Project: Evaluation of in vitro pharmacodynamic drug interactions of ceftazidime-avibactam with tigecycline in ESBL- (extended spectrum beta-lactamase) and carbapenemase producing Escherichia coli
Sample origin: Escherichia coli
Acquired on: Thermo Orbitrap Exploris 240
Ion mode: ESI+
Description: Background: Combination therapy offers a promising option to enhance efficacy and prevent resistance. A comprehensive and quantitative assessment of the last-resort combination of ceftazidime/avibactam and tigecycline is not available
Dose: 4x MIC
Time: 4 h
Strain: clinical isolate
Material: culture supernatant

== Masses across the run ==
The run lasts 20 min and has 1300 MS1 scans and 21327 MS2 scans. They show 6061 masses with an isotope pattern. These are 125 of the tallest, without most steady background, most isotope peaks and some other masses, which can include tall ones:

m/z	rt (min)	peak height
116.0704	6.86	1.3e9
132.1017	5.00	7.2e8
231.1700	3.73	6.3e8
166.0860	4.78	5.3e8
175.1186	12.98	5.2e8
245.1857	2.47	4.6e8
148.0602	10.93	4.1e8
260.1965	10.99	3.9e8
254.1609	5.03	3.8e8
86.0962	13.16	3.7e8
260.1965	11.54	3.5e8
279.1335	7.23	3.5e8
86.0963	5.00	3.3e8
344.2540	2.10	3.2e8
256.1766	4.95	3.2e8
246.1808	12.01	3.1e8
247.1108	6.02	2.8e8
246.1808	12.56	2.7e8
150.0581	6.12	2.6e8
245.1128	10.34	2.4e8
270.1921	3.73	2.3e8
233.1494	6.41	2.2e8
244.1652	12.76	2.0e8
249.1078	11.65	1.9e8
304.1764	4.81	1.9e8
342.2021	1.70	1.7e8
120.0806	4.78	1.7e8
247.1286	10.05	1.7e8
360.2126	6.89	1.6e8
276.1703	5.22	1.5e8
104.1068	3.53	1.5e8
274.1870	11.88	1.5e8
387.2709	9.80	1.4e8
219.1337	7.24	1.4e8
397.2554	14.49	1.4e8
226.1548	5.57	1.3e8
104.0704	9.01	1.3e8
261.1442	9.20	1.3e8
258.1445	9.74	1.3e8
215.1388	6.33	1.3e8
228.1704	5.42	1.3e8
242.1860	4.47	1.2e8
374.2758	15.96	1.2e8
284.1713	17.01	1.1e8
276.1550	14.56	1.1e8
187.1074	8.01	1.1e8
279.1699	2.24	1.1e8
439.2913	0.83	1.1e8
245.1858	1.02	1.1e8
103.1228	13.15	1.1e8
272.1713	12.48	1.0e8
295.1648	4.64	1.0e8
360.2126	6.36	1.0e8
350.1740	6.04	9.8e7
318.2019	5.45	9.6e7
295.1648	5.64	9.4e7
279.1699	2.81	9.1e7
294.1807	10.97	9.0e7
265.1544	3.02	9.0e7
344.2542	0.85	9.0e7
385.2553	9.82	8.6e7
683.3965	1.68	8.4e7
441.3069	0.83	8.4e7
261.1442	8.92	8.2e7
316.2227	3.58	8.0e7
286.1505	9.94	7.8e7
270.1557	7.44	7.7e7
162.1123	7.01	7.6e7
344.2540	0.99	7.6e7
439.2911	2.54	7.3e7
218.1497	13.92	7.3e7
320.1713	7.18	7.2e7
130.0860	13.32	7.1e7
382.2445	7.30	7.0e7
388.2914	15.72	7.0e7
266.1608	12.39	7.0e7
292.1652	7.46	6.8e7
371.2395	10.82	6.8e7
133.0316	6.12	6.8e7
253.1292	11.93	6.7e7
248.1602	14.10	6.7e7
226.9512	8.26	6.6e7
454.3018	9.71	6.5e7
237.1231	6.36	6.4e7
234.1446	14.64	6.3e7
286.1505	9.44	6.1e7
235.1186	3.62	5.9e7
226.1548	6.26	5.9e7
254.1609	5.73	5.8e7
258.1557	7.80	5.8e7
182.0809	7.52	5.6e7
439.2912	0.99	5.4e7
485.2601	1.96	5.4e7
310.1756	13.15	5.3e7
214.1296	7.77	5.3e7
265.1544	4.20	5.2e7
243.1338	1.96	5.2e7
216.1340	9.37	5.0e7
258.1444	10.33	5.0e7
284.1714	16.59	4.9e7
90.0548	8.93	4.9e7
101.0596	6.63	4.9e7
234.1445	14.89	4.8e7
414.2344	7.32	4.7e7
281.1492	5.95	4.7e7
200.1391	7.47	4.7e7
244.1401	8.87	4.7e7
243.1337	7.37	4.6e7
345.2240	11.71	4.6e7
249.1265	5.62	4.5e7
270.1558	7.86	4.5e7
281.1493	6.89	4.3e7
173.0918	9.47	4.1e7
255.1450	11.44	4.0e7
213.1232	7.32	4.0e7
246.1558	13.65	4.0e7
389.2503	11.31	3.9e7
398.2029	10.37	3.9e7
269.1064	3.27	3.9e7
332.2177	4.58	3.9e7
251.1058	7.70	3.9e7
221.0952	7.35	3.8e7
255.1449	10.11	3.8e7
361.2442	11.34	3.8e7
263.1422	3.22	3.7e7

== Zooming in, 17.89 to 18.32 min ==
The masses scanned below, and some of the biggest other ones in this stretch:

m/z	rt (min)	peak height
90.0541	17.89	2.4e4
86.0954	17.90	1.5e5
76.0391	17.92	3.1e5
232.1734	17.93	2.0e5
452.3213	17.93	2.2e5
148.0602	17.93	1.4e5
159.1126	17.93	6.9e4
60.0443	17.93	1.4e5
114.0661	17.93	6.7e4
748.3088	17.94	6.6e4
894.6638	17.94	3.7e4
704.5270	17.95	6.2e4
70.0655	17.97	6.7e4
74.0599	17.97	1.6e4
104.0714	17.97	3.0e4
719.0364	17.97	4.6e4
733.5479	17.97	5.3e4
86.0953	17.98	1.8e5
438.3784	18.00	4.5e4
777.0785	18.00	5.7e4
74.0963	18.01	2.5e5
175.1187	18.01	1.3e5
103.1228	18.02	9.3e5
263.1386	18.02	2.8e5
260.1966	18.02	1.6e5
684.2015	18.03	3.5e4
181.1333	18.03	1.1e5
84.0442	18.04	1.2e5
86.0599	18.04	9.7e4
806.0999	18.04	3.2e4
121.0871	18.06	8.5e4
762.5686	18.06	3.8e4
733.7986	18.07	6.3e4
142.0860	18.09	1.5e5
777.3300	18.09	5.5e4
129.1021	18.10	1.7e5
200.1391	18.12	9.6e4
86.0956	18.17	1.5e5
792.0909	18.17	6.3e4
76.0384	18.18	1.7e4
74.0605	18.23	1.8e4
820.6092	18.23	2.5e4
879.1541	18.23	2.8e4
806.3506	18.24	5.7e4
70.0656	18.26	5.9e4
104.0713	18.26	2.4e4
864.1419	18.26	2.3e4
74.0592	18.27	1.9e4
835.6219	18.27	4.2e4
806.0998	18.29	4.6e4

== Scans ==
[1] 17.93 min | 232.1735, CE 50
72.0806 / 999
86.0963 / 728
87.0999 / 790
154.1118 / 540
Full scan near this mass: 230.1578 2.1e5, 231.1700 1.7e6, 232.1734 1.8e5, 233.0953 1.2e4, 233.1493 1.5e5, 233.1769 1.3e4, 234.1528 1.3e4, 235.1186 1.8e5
Tentatively ValylIsoleucine, CCC(C)C(NC(=O)C(N)C(C)C)C(=O)O or a related isomer (C11H22N2O3, [M+H]+). Estimated probability 0.51. Class: Carboxylic acids and derivatives. What was isolated is the M+1 isotope of that ion.

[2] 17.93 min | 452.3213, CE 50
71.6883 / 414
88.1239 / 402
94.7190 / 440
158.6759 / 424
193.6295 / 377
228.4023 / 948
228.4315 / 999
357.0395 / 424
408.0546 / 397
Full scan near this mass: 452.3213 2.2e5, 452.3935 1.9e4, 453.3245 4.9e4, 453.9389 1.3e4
Ion formula probably C22H46NO8+. This scan alone may not settle the call. Some main peaks are unassigned, so the spectrum may be mixed.

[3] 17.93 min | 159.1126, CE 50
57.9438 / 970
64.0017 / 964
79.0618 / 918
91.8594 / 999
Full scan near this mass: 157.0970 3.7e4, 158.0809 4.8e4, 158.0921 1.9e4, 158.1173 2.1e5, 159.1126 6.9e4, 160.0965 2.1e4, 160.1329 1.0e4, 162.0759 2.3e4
Ion formula probably C7H15N2O2+. Some main peaks are unassigned, so the spectrum may be mixed.

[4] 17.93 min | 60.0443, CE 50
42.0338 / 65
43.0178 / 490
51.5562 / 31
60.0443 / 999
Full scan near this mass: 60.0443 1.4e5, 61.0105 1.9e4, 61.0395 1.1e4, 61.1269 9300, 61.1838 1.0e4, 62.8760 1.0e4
Likely Acetamide, CC(N)=O (C2H5NO, [M+H]+). Estimated probability 0.81. Class: Carboximidic acids and derivatives.
Peak formulas, by exact mass:
42.0338 C2H4N+
43.0178 C2H3O+
60.0443 precursor
Candidates for C2H5NO [M+H]+, with the chance of each:
Acetamide, CC(N)=O: 0.81
not listed: 0.19

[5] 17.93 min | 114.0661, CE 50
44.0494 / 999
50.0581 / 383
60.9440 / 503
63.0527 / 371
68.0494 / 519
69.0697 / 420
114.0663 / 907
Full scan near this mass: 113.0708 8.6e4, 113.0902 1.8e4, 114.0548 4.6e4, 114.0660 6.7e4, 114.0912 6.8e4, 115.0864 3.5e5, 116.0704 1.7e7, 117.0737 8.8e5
Likely formula C4H7N3O ([M+H]+, ion C4H8N3O+). The spectrum may be mixed.

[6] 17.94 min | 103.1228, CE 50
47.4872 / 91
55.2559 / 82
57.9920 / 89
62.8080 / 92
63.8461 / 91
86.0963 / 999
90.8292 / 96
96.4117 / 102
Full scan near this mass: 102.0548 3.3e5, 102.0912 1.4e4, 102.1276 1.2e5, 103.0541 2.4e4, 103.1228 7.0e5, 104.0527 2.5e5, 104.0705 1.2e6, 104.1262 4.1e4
Likely formula C5H14N2 ([M+H]+, ion C5H15N2+). Estimated probability 0.92. Class: Organonitrogen compounds. This scan alone may not settle the call.
Peak formulas, by exact mass:
86.0963 C5H12N+
Candidates for C5H14N2 [M+H]+, with the chance of each:
Cadaverine, NCCCCCN: 0.46
not listed: 0.54

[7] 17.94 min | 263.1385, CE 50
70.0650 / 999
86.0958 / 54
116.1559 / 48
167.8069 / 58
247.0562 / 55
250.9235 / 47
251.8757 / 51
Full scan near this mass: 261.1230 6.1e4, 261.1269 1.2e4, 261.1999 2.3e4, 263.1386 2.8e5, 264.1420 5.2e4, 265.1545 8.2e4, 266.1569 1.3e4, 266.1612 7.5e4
[M+H]+ of C14H18N2O3; probably Prolylyphenylalanine, O=C(O)C(Cc1ccccc1)NC(=O)C1CCCN1 or a near isomer. Estimated probability 0.81. Class: Carboxylic acids and derivatives.
Peak formulas, by exact mass:
70.0650 C4H8N+
86.0958 C5H12N+
Candidates for C14H18N2O3 [M+H]+, with the chance of each:
Prolylyphenylalanine, O=C(O)C(Cc1ccccc1)NC(=O)C1CCCN1: 0.35
not listed: 0.65

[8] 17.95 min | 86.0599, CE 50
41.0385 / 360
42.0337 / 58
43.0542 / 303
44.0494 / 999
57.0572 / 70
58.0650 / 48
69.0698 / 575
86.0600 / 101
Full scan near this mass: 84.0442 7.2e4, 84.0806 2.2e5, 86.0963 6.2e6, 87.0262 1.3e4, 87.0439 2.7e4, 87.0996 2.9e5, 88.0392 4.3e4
Likely formula C4H7NO ([M+H]+, ion C4H8NO+). Estimated probability 0.90. The spectrum may be mixed.
Peak formulas, by exact mass:
41.0385 C3H5+
42.0337 C2H4N+
43.0542 C3H7+
44.0494 C2H6N+
58.0650 C3H8N+
86.0600 precursor
Candidates for C4H7NO [M+H]+, with the chance of each:
pyrrolidin-3-one, O=C1CCNC1: 0.10
2-methylazetidin-3-one, CC1NCC1=O: 0.03
not listed: 0.87

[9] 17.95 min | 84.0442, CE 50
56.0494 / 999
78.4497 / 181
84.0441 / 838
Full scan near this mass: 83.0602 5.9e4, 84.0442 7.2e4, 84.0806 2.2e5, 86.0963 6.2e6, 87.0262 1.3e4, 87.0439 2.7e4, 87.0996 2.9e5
Ion formula C4H6NO+; adduct and structure open. This scan alone may not settle the call. Estimated probability 0.96. The spectrum may be mixed.
Peak formulas, by exact mass:
56.0494 C3H6N+
84.0441 precursor

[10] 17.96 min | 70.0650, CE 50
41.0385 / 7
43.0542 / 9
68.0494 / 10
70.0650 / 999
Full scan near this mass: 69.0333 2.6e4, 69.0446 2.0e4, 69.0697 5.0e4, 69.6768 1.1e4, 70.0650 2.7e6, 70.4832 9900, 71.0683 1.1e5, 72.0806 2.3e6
Ion formula C4H8N+; adduct and structure open. Estimated probability 0.99.
Peak formulas, by exact mass:
41.0385 C3H5+
43.0542 C3H7+
70.0650 precursor

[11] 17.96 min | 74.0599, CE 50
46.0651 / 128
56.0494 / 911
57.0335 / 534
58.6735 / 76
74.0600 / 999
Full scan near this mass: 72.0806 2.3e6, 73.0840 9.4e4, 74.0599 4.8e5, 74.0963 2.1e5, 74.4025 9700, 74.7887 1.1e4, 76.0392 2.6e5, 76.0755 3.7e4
Likely formula C3H7NO ([M+H]+, ion C3H8NO+). Estimated probability 0.89.
Peak formulas, by exact mass:
46.0651 C2H8N+
56.0494 C3H6N+
57.0335 C3H5O+
74.0600 precursor
Candidates for C3H7NO [M+H]+, with the chance of each:
Aminoacetone, CC(=O)CN: 0.39
Propanamide, CCC(N)=O: 0.09
2-aminoprop-2-en-1-ol, C=C(N)CO: 0.03
not listed: 0.49

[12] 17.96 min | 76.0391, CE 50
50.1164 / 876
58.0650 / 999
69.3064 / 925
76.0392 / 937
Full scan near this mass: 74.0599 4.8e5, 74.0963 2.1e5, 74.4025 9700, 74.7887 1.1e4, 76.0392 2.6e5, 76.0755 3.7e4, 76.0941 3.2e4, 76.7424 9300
Ion formula probably C2H6NO2+. This scan alone may not settle the call. Some main peaks are unassigned, so the spectrum may be mixed.

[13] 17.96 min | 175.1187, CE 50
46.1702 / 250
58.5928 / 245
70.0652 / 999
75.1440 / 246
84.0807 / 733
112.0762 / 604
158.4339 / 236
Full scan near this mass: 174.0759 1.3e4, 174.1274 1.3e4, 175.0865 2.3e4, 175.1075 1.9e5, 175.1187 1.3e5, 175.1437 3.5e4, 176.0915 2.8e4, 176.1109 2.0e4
Likely formula C6H14N4O2 ([M+H]+, ion C6H15N4O2+). Estimated probability 0.83. The spectrum may be mixed.
Peak formulas, by exact mass:
70.0652 C4H8N+
84.0807 C5H10N+
Candidates for C6H14N4O2 [M+H]+, with the chance of each:
Arginine, NC(N)=NCCCC(N)C(=O)O: 0.37
not listed: 0.63

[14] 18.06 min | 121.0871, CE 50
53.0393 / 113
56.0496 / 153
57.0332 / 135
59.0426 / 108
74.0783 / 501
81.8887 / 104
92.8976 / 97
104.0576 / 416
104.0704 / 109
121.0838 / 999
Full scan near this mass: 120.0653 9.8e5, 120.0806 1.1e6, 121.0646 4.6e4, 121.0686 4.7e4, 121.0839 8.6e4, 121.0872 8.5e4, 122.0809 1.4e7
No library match. Formula: undetermined. Small ions: 56.0496 C3H6N+. The spectrum may be mixed.

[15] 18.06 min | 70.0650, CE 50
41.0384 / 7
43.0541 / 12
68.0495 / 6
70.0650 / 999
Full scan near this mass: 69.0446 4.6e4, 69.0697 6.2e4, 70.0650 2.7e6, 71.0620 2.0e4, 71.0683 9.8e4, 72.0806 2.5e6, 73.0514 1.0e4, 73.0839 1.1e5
Ion formula C4H8N+; adduct and structure open. May be an in-source fragment. Estimated probability 0.99.
Peak formulas, by exact mass:
41.0384 C3H5+
43.0541 C3H7+
70.0650 precursor

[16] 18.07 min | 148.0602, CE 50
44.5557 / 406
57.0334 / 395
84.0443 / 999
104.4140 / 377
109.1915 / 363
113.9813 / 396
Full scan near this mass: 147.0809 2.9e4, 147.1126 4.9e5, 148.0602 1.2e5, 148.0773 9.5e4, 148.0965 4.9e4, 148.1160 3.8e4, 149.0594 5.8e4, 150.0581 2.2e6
Likely formula C5H9NO4 ([M+H]+, ion C5H10NO4+). Some main peaks are unassigned, so the spectrum may be mixed. The spectrum may be mixed.

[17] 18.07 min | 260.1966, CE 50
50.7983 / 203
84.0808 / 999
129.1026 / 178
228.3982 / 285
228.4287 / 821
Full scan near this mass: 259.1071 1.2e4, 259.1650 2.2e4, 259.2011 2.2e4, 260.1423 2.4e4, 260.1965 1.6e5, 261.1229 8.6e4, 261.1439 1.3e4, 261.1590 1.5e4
Likely formula C12H25N3O3 ([M+H]+, ion C12H26N3O3+). Some main peaks are unassigned, so the spectrum may be mixed.

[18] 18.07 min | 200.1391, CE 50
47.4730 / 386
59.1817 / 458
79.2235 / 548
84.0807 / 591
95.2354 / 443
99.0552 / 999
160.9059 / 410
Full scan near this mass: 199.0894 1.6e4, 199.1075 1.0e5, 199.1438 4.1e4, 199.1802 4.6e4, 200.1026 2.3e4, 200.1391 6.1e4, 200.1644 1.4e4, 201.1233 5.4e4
Likely formula C9H17N3O2 ([M+H]+, ion C9H18N3O2+). Some main peaks are unassigned, so the spectrum may be mixed.

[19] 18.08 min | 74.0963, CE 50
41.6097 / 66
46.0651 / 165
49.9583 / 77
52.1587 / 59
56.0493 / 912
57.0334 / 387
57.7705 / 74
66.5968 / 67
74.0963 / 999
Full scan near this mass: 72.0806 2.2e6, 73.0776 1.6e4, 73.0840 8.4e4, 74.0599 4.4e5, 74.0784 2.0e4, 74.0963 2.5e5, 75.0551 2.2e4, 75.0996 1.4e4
Ion formula probably C4H12N+. The spectrum may be mixed.

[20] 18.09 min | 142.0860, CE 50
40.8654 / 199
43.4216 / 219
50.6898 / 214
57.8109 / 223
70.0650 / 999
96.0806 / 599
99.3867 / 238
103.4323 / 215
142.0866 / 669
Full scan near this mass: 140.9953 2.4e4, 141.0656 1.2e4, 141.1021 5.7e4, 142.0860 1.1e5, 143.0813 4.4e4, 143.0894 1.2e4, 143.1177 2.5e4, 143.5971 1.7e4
Ion formula C7H12NO2+; adduct and structure open. Estimated probability 1.00.
Peak formulas, by exact mass:
70.0650 C4H8N+
96.0806 C6H10N+
142.0866 precursor
Candidates for C7H11NO2 [M+H]+, with the chance of each:
CC1OC(=O)C2CCCN12: 0.18
not listed: 0.82

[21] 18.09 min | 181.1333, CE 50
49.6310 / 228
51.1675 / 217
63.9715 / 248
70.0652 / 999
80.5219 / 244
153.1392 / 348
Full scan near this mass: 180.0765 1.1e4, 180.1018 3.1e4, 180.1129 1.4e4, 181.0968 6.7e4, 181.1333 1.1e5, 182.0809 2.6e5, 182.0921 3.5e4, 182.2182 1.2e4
Likely formula C10H16N2O ([M+H]+, ion C10H17N2O+). Estimated probability 0.85.
Peak formulas, by exact mass:
70.0652 C4H8N+
153.1392 C9H17N2+
Candidates for C10H16N2O [M+H]+, with the chance of each:
2-(3,4-dihydro-2H-pyrrol-4-yl)piperidine-1-carbaldehyde, O=CN1CCCCC1C1C=NCC1: 0.15
not listed: 0.85

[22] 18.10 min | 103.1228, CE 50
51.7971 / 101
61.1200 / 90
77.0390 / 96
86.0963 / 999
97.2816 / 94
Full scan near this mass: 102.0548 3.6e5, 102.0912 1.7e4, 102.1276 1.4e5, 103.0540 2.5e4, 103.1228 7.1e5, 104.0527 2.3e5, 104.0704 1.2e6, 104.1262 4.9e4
Likely Cadaverine, NCCCCCN (C5H14N2, [M+H]+). Estimated probability 0.86. Class: Organonitrogen compounds.
Peak formulas, by exact mass:
86.0963 C5H12N+
Candidates for C5H14N2 [M+H]+, with the chance of each:
Cadaverine, NCCCCCN: 0.86
not listed: 0.14

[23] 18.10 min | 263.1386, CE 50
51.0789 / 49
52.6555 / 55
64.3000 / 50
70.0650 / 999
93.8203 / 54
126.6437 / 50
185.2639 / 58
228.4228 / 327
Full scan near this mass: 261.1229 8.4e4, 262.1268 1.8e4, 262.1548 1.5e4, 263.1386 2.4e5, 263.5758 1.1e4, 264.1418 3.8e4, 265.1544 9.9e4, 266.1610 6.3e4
Likely formula C14H18N2O3 ([M+H]+, ion C14H19N2O3+). This scan alone may not settle the call. Estimated probability 0.91.
Peak formulas, by exact mass:
70.0650 C4H8N+
Candidates for C14H18N2O3 [M+H]+, with the chance of each:
Prolylyphenylalanine, O=C(O)C(Cc1ccccc1)NC(=O)C1CCCN1: 0.29
not listed: 0.71

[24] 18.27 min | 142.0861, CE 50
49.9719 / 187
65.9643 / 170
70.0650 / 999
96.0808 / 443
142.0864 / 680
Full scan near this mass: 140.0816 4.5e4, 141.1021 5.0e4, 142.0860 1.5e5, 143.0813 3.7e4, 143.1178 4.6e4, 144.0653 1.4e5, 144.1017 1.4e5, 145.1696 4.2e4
Likely formula C7H11NO2 ([M+H]+, ion C7H12NO2+). Estimated probability 0.75.
Peak formulas, by exact mass:
70.0650 C4H8N+
96.0808 C6H10N+
142.0864 precursor

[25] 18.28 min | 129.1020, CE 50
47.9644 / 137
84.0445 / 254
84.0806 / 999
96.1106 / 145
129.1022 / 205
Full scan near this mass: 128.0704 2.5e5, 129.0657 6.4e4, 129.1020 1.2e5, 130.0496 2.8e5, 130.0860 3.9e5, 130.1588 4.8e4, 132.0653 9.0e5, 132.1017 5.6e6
Likely formula C6H12N2O ([M+H]+, ion C6H13N2O+). Estimated probability 0.83.
Peak formulas, by exact mass:
84.0445 C4H6NO+
84.0806 C5H10N+
129.1022 precursor
Candidates for C6H12N2O [M+H]+, with the chance of each:
NC1CCCCNC1=O: 0.35
not listed: 0.65

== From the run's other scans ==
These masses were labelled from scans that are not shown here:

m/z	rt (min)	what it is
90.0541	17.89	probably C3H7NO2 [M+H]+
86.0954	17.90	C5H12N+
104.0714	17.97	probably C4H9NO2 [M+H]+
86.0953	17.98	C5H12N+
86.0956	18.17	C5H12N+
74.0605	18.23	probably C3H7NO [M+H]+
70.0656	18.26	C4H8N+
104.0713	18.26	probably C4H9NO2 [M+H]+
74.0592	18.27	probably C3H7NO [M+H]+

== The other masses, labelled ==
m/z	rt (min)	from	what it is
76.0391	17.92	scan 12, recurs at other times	tentatively C2H6NO2+ (the spectrum may be mixed) (perhaps background, or a peak's tail)
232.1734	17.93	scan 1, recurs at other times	perhaps an isotope peak of C11H23N2O3+ (perhaps background, or a peak's tail)
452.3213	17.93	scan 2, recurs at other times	tentatively C22H46NO8+ (the spectrum may be mixed) (perhaps background, or a peak's tail)
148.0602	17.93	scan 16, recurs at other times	probably C5H9NO4 [M+H]+ (the spectrum may be mixed) (perhaps background, or a peak's tail)
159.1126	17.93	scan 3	tentatively C7H15N2O2+ (the spectrum may be mixed)
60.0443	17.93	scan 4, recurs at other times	likely Acetamide, C2H5NO [M+H]+ (perhaps background, or a peak's tail)
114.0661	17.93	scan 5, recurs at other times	probably C4H7N3O [M+H]+ (the spectrum may be mixed) (perhaps background, or a peak's tail)
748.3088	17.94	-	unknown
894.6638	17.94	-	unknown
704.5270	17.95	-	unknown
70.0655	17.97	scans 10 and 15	C4H8N+
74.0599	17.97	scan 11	probably C3H7NO [M+H]+
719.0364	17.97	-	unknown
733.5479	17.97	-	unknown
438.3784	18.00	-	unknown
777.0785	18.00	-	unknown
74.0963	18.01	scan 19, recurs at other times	tentatively C4H12N+ (the spectrum may be mixed) (perhaps background, or a peak's tail)
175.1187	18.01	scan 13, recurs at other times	probably C6H14N4O2 [M+H]+ (the spectrum may be mixed) (perhaps background, or a peak's tail)
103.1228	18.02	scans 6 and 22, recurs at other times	likely Cadaverine, C5H14N2 [M+H]+ (perhaps background, or a peak's tail)
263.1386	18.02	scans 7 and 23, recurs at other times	likely Prolylyphenylalanine or an isomer, C14H18N2O3 [M+H]+ (perhaps background, or a peak's tail)
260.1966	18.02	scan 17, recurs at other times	probably C12H25N3O3 [M+H]+ (the spectrum may be mixed) (perhaps background, or a peak's tail)
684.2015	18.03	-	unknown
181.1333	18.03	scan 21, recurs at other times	probably C10H16N2O [M+H]+ (perhaps background, or a peak's tail)
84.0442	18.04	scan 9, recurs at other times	probably C4H6NO+ (the spectrum may be mixed) (perhaps background, or a peak's tail)
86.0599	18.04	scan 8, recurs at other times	probably C4H7NO [M+H]+ (the spectrum may be mixed) (perhaps background, or a peak's tail)
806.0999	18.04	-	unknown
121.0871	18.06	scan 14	unknown
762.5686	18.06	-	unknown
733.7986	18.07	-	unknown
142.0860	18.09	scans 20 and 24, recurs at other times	probably C7H11NO2 [M+H]+ (perhaps background, or a peak's tail)
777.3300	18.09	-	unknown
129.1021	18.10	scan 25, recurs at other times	probably C6H12N2O [M+H]+ (perhaps background, or a peak's tail)
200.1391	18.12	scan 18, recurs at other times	probably C9H17N3O2 [M+H]+ (the spectrum may be mixed) (perhaps background, or a peak's tail)
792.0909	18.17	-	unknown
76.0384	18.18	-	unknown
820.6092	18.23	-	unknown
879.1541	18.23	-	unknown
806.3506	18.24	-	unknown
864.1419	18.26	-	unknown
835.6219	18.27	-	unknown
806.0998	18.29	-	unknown